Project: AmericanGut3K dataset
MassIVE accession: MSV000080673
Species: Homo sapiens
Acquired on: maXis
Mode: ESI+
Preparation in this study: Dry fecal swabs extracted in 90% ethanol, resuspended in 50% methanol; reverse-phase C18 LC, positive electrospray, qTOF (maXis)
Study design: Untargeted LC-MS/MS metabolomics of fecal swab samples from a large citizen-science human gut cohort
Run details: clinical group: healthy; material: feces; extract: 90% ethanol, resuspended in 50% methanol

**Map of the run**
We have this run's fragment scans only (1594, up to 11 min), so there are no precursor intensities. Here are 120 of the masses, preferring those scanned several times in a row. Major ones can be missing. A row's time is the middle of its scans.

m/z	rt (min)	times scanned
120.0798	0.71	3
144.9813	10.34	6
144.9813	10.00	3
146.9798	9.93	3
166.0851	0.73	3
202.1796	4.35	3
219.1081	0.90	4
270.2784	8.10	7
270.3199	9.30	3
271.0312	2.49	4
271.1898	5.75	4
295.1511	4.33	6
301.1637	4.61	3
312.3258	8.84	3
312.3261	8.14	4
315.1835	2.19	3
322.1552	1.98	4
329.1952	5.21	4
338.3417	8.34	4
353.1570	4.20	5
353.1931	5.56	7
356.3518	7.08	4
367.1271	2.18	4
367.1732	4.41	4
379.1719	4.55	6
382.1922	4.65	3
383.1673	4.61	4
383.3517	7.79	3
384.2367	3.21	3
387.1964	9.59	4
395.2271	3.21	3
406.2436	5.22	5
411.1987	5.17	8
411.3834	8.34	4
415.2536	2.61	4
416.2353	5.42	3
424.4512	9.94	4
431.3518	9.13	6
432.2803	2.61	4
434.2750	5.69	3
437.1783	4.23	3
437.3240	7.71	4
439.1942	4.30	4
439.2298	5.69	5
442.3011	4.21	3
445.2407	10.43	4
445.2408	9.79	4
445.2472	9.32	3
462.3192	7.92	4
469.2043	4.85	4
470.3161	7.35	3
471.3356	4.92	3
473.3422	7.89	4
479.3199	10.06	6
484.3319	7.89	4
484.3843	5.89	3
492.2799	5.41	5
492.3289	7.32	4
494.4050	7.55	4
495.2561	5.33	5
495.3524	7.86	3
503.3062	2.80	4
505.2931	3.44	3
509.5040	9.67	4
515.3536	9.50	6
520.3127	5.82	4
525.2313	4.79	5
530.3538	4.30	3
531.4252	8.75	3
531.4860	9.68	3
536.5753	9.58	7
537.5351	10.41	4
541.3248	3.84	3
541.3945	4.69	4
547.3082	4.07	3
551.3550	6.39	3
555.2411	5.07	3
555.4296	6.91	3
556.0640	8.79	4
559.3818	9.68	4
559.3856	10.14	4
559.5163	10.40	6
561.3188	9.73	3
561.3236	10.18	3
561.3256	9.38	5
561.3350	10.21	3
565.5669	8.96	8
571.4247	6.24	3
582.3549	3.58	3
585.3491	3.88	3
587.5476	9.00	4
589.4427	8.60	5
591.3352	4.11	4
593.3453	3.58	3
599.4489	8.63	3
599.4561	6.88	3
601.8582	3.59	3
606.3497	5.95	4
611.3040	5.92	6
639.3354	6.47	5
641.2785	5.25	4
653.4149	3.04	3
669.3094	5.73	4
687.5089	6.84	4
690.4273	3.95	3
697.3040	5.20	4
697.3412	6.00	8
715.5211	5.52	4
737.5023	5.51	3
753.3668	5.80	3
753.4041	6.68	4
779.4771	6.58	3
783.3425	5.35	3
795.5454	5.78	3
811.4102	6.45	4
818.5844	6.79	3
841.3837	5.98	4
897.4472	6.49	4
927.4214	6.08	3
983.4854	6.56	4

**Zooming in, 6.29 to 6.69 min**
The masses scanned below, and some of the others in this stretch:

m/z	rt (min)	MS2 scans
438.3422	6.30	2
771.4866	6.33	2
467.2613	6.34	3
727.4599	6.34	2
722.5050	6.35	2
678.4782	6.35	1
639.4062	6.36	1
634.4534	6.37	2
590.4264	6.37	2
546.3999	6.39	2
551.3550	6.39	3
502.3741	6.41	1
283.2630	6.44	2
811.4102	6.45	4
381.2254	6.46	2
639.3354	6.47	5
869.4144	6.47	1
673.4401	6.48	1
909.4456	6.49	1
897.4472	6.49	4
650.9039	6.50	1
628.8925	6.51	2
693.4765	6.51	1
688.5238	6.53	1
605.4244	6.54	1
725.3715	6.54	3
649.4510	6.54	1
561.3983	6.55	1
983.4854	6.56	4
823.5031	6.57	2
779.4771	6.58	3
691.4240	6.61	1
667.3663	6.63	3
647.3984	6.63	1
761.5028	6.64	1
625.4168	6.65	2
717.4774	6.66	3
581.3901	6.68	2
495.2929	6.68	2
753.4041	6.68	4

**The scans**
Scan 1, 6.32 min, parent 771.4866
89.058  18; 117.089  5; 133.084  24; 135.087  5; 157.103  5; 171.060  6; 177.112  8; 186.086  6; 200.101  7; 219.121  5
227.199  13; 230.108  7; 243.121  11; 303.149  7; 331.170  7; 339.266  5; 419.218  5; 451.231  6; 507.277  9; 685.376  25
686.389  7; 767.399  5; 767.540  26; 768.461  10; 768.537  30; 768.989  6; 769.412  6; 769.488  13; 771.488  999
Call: Ion formula probably C39H72NaO13+.

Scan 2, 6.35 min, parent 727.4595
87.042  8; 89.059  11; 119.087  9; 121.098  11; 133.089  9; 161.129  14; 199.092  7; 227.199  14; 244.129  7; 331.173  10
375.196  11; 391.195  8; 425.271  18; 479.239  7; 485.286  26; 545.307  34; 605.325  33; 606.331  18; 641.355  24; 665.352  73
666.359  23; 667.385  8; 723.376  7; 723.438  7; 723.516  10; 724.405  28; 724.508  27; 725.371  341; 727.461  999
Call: Ion formula C37H68NaO12+; adduct and structure open. Another ion of the same compound would help confirm this.

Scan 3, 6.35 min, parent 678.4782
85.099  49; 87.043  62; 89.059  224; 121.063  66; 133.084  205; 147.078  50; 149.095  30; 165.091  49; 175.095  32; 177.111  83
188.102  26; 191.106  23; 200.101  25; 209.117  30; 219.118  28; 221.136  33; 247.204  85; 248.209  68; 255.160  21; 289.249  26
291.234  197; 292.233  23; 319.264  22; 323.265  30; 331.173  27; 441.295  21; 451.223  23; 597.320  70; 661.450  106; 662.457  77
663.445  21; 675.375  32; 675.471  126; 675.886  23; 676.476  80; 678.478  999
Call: Ion formula probably C35H68NO11+. This scan alone may not settle the call.

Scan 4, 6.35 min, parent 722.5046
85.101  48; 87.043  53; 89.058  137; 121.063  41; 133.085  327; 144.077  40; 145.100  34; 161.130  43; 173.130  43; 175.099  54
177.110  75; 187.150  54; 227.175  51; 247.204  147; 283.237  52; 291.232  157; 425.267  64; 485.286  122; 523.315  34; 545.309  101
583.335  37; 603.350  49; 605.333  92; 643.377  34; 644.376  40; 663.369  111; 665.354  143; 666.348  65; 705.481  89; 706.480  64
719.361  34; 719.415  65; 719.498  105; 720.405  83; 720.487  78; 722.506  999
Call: Tentatively CCCCCCCCCc1ccc(OCCOCCOCCOCCOCCOCCOCCOCCOCCOCCOCCO)cc1 (C37H68O12, [M+NH4]+).

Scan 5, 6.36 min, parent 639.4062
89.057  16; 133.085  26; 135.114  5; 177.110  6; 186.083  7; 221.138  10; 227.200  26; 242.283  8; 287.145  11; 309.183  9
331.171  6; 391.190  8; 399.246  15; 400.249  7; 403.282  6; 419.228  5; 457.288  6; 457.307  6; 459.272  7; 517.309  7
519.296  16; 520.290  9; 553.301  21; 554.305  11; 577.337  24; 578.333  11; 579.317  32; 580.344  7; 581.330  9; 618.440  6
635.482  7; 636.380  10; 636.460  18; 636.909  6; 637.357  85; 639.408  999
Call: Ion formula probably C33H60NaO10+. This scan alone may not settle the call.

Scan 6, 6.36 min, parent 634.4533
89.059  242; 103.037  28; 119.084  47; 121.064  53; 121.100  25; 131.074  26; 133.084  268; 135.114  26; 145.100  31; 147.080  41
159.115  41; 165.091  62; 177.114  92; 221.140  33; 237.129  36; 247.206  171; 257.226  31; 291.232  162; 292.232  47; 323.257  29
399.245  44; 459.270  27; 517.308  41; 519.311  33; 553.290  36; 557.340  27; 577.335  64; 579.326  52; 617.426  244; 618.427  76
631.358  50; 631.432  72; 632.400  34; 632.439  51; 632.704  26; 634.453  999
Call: Ion formula C33H64NO10+; adduct and structure open. Estimated probability 0.92.
Assigned peaks: 89.059 = C4H9O2+; 121.064 = C8H9O+; 121.100 = C9H13+; 145.100 = C11H13+; 147.080 = C10H11O+; 165.091 = C10H13O2+; 221.140 = C13H19NO2+•; 247.206 = C17H27O+; 257.226 = C19H29+; 291.232 = C19H31O2+; 323.257 = C20H35O3+; 617.426 = C33H61O10+ loss of NH3; 634.453 = C33H64NO10+ precursor

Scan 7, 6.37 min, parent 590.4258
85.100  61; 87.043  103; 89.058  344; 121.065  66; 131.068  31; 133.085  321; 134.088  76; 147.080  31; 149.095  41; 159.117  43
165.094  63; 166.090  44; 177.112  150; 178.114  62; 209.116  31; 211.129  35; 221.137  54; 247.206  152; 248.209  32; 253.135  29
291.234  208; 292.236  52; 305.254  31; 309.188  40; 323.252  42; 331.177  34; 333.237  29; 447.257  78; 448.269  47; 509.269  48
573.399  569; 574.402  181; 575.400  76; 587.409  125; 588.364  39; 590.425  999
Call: C31H60NO9+; most likely C31H56O9 as [M+NH4]+. No structure assigned. Estimated probability 0.77.
Assigned peaks: 85.100 = C6H13+; 121.065 = C8H9O+; 147.080 = C10H11O+; 149.095 = C10H13O+; 159.117 = C12H15+; 209.116 = C12H17O3+; 247.206 = C17H27O+; 447.257 = C22H39O9+; 573.399 = C31H57O9+ loss of NH3; 590.425 = C31H60NO9+ precursor
Ranked candidates for C31H56O9 [M+NH4]+: CCCCCCC(C)(C)c1ccc(OCCOCCOCCOCCOCCOCCOCCOCCO)cc1 (0.19); CCCCCCCCCc1ccc(OCCOCCOCCOCCOCCOCCOCCOCCO)cc1 (0.18); not listed (0.63)

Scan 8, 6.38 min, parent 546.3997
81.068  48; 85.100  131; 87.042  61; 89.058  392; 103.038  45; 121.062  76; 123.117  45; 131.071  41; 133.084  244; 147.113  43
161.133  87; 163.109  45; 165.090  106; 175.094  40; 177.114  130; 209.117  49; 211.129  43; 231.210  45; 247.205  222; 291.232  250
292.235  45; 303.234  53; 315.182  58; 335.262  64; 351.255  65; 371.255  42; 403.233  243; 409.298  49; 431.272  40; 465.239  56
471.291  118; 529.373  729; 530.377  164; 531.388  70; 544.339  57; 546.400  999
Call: C29H56NO8+; most likely C29H52O8 as [M+NH4]+. No structure assigned. Estimated probability 0.86.
Assigned peaks: 103.038 = C4H7O3+; 123.117 = C9H15+; 131.071 = C6H11O3+; 161.133 = C12H17+; 165.090 = C10H13O2+; 209.117 = C12H17O3+; 231.210 = C17H27+; 247.205 = C17H27O+; 291.232 = C19H31O2+; 315.182 = C16H27O6+; 403.233 = C20H35O8+; 529.373 = C29H53O8+ loss of NH3; 546.400 = C29H56NO8+ precursor
Ranked candidates for C29H52O8 [M+NH4]+: CCCCCCC(C)(C)c1ccc(OCCOCCOCCOCCOCCOCCOCCO)cc1 (0.21); CCCCCCCCCc1ccc(OCCOCCOCCOCCOCCOCCOCCO)cc1 (0.12); not listed (0.67)

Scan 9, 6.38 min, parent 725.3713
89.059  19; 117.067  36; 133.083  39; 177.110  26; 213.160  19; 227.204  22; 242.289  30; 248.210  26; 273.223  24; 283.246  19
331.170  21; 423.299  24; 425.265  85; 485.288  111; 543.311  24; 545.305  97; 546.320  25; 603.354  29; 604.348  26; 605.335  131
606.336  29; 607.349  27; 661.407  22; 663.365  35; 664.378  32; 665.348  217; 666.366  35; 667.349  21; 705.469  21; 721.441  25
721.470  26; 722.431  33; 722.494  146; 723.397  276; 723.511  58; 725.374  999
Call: Ion formula probably C35H58NaO14+. This scan alone may not settle the call.

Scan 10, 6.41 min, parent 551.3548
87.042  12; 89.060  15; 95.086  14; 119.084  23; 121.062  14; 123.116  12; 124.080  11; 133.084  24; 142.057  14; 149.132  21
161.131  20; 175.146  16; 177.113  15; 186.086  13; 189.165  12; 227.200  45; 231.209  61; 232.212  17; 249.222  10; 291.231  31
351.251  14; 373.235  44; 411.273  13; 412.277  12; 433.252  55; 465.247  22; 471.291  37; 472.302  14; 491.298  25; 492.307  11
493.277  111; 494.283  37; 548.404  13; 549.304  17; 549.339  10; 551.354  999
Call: Comes out with scan 8, and the two masses fit one molecule, C29H52O8, as [M+NH4]+ there and [M+Na]+ here. The ion is then C29H52NaO8+.
Assigned peaks: 95.086 = C7H11+; 119.084 = C9H11+; 121.062 = C6H10NaO+; 123.116 = C9H15+; 149.132 = C11H17+; 161.131 = C12H17+; 227.200 = C14H27O2+; 249.222 = C17H29O+; 291.231 = C19H31O2+; 373.235 = C21H34NaO4+; 465.247 = C23H38NaO8+ loss of C6H14; 471.291 = C23H44NaO8+ loss of C6H8; 491.298 = C26H44NaO7+ loss of C3H8O; 492.307 = C26H45NaO7+•; 493.277 = C25H42NaO8+ loss of C4H10; 494.283 = C25H43NaO8+•; 551.354 = C29H52NaO8+ precursor

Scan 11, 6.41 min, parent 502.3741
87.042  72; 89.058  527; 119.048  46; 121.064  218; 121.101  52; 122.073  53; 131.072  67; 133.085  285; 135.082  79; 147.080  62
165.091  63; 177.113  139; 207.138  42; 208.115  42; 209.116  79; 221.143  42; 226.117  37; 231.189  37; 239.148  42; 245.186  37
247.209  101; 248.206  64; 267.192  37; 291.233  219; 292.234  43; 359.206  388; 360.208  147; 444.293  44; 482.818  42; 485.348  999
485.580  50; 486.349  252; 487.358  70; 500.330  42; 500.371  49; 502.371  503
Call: C27H52NO7+; most likely C27H48O7 as [M+NH4]+. No structure assigned. Estimated probability 0.82.
Assigned peaks: 121.064 = C8H9O+; 121.101 = C9H13+; 147.080 = C10H11O+; 165.091 = C10H13O2+; 207.138 = C13H19O2+; 209.116 = C12H17O3+; 239.148 = C10H23O6+; 359.206 = C18H31O7+; 444.293 = C23H42NO7+ loss of C4H10; 485.348 = C27H49O7+ loss of NH3; 502.371 = C27H52NO7+ precursor
Ranked candidates for C27H48O7 [M+NH4]+: CCCCCCC(C)(C)c1ccc(OCCOCCOCCOCCOCCOCCO)cc1 (0.50); not listed (0.50)

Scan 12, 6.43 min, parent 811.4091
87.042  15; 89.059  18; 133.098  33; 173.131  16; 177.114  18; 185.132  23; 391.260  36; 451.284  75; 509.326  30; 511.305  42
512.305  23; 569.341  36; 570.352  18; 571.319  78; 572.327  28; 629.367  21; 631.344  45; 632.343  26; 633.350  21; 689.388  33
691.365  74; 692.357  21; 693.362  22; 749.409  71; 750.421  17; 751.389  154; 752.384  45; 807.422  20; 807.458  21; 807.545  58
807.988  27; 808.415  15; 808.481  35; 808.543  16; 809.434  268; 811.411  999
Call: Ion formula probably C39H64NaO16+. This scan alone may not settle the call. Estimated probability 0.78.
Assigned peaks: 89.059 = C4H9O2+; 185.132 = C14H17+; 451.284 = C27H40NaO4+; 511.305 = C29H44NaO6+; 569.341 = C32H50NaO7+; 572.327 = C31H49NaO8+•; 631.344 = C33H52NaO10+; 633.350 = C31H53O13+; 749.409 = C38H62NaO13+ loss of CH2O3; 811.411 = C39H64NaO16+ precursor

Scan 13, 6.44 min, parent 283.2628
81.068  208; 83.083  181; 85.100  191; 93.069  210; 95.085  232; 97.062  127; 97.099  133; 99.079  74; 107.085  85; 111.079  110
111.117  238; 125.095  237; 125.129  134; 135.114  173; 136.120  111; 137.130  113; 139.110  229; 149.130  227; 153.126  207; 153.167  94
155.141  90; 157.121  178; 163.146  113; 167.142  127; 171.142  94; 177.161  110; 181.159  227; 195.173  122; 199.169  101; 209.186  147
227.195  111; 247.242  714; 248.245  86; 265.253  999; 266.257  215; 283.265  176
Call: C18H35O2+; most likely C18H34O2 as [M+H]+. No structure assigned. Estimated probability 0.79.
Assigned peaks: 93.069 = C7H9+; 95.085 = C7H11+; 99.079 = C6H11O+; 107.085 = C8H11+; 111.117 = C8H15+; 125.095 = C8H13O+; 157.121 = C9H17O2+; 167.142 = C11H19O+; 181.159 = C12H21O+; 195.173 = C13H23O+ loss of C5H12O; 199.169 = C12H23O2+ loss of C6H12; 247.242 = C18H31+ loss of 2 H2O; 265.253 = C18H33O+ loss of H2O; 283.265 = C18H35O2+ precursor

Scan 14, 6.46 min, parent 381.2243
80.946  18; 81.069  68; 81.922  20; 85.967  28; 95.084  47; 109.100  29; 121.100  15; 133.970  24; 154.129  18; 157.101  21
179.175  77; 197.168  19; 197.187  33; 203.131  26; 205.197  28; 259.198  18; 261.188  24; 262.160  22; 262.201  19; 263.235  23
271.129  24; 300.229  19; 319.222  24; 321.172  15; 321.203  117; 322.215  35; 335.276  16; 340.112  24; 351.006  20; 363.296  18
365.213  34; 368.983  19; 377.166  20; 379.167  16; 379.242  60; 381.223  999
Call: Ion formula probably C19H34NaO6+.

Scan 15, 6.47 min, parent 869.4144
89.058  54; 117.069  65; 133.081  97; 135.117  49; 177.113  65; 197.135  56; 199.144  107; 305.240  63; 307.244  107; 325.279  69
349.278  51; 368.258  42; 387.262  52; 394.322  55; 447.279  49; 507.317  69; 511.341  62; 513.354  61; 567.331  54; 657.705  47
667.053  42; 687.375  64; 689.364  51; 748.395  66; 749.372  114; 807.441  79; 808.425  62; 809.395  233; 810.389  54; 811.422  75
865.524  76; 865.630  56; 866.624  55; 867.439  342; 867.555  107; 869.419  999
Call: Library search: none. Formula: undetermined. Mass differences fit C2H4O2 to 809.395. Small ions: 135.117 C10H15+.

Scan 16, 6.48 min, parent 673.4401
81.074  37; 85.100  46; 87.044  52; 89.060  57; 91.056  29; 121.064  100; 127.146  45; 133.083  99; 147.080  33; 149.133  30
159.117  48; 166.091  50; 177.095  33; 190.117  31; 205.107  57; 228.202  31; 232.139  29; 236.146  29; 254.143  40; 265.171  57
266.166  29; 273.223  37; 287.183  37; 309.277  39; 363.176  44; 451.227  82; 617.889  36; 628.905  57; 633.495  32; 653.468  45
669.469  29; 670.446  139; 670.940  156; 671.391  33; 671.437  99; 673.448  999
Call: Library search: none. Formula: undetermined. Small ions: 159.117 C12H15+, 89.060 C4H9O2+, 87.044 C4H7O2+, 85.100 C6H13+. Often a marker: 89.060 (polyethylene glycol unit); isomers are possible.

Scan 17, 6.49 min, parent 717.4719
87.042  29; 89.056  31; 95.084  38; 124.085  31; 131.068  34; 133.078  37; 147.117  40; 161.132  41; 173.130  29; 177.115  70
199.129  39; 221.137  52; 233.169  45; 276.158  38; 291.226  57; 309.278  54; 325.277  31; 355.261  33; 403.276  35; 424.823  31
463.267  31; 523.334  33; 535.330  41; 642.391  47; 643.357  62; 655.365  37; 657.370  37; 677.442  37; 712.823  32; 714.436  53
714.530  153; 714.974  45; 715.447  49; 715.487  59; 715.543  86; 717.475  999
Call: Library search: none. Formula: undetermined. Small ions: 161.132 C12H17+, 147.117 C11H15+.

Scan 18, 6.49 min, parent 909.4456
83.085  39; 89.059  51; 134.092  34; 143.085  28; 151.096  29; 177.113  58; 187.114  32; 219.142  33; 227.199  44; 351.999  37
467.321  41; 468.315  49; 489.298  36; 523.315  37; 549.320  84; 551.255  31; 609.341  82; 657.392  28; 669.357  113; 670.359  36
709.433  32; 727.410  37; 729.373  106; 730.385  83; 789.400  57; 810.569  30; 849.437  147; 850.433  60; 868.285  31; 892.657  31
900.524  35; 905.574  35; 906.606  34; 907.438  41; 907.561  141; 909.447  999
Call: Ion formula probably C44H70NaO18+. This scan alone may not settle the call.

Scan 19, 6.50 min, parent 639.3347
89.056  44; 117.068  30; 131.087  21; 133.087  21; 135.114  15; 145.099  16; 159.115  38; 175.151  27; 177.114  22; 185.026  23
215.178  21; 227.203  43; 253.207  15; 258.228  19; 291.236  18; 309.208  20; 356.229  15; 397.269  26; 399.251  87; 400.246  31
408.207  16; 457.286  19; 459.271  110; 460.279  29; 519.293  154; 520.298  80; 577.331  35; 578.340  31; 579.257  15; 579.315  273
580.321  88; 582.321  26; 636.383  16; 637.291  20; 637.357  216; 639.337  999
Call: Ion formula probably C31H52NaO12+. This scan alone may not settle the call. Estimated probability 0.79.
Assigned peaks: 215.178 = C16H23+; 397.269 = C24H38NaO3+; 399.251 = C23H36NaO4+; 400.246 = C21H36O7+•; 459.271 = C25H40NaO6+; 460.279 = C25H41NaO6+•; 520.298 = C27H45NaO8+•; 577.331 = C30H50NaO9+ loss of CH2O3; 578.340 = C30H51NaO9+•; 639.337 = C31H52NaO12+ precursor

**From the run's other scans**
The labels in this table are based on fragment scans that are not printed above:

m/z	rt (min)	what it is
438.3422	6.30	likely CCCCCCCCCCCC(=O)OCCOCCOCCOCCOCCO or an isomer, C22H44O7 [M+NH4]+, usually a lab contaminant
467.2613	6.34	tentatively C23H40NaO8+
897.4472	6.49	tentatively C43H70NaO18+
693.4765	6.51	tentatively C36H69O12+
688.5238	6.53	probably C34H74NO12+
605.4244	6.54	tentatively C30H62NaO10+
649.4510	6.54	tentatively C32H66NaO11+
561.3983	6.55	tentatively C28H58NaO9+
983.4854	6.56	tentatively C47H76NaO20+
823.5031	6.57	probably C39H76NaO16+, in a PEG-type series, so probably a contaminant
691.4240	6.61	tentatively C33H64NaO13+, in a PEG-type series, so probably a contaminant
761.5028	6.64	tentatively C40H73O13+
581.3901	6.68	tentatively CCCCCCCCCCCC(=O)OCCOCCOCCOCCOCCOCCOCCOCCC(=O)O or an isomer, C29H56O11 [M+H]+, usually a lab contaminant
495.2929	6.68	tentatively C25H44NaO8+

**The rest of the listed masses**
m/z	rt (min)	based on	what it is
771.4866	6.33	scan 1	tentatively C39H72NaO13+
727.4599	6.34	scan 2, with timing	probably [M+Na]+ of the molecule that gives 722.5050 (C37H68O12), usually a lab contaminant
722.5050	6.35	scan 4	tentatively CCCCCCCCCc1ccc(OCCOCCOCCOCCOCCOCCOCCOCCOCCOCCOCCO)cc1, C37H68O12 [M+NH4]+, usually a lab contaminant
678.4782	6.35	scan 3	tentatively C35H68NO11+, in a PEG-type series, so probably a contaminant
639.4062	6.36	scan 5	tentatively C33H60NaO10+
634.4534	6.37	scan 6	C33H64NO10+, in a PEG-type series, so probably a contaminant
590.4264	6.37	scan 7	probably C31H56O9 [M+NH4]+, in a PEG-type series, so probably a contaminant
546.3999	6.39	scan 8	probably C29H52O8 [M+NH4]+, in a PEG-type series, so probably a contaminant
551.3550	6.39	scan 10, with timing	probably [M+Na]+ of the molecule that gives 546.3999 (C29H52O8), in a PEG-type series, so probably a contaminant
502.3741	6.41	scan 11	probably C27H48O7 [M+NH4]+, in a PEG-type series, so probably a contaminant
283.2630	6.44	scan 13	probably C18H34O2 [M+H]+
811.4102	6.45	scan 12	tentatively C39H64NaO16+
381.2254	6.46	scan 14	tentatively C19H34NaO6+
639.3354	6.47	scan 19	tentatively C31H52NaO12+
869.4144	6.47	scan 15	unknown
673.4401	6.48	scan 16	unknown
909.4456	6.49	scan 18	tentatively C44H70NaO18+
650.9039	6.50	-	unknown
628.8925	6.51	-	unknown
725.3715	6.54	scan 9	tentatively C35H58NaO14+
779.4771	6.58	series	probably an ethoxylated polymer, one of a series with steps of C2H4O
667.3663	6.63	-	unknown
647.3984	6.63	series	probably an ethoxylated polymer, one of a series with steps of C2H4O
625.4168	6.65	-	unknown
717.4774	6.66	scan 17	unknown
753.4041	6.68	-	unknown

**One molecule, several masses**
- At 6.35 min, 2 masses probably come from one molecule, tentatively CCCCCCCCCc1ccc(OCCOCCOCCOCCOCCOCCOCCOCCOCCOCCOCCO)cc1 (C37H68O12), usually a lab contaminant: 722.5050 [M+NH4]+ and 727.4599 [M+Na]+.
- At 6.39 min, 2 masses probably come from one molecule, C29H52O8, in a PEG-type series, so probably a contaminant: 546.3999 [M+NH4]+ and 551.3550 [M+Na]+.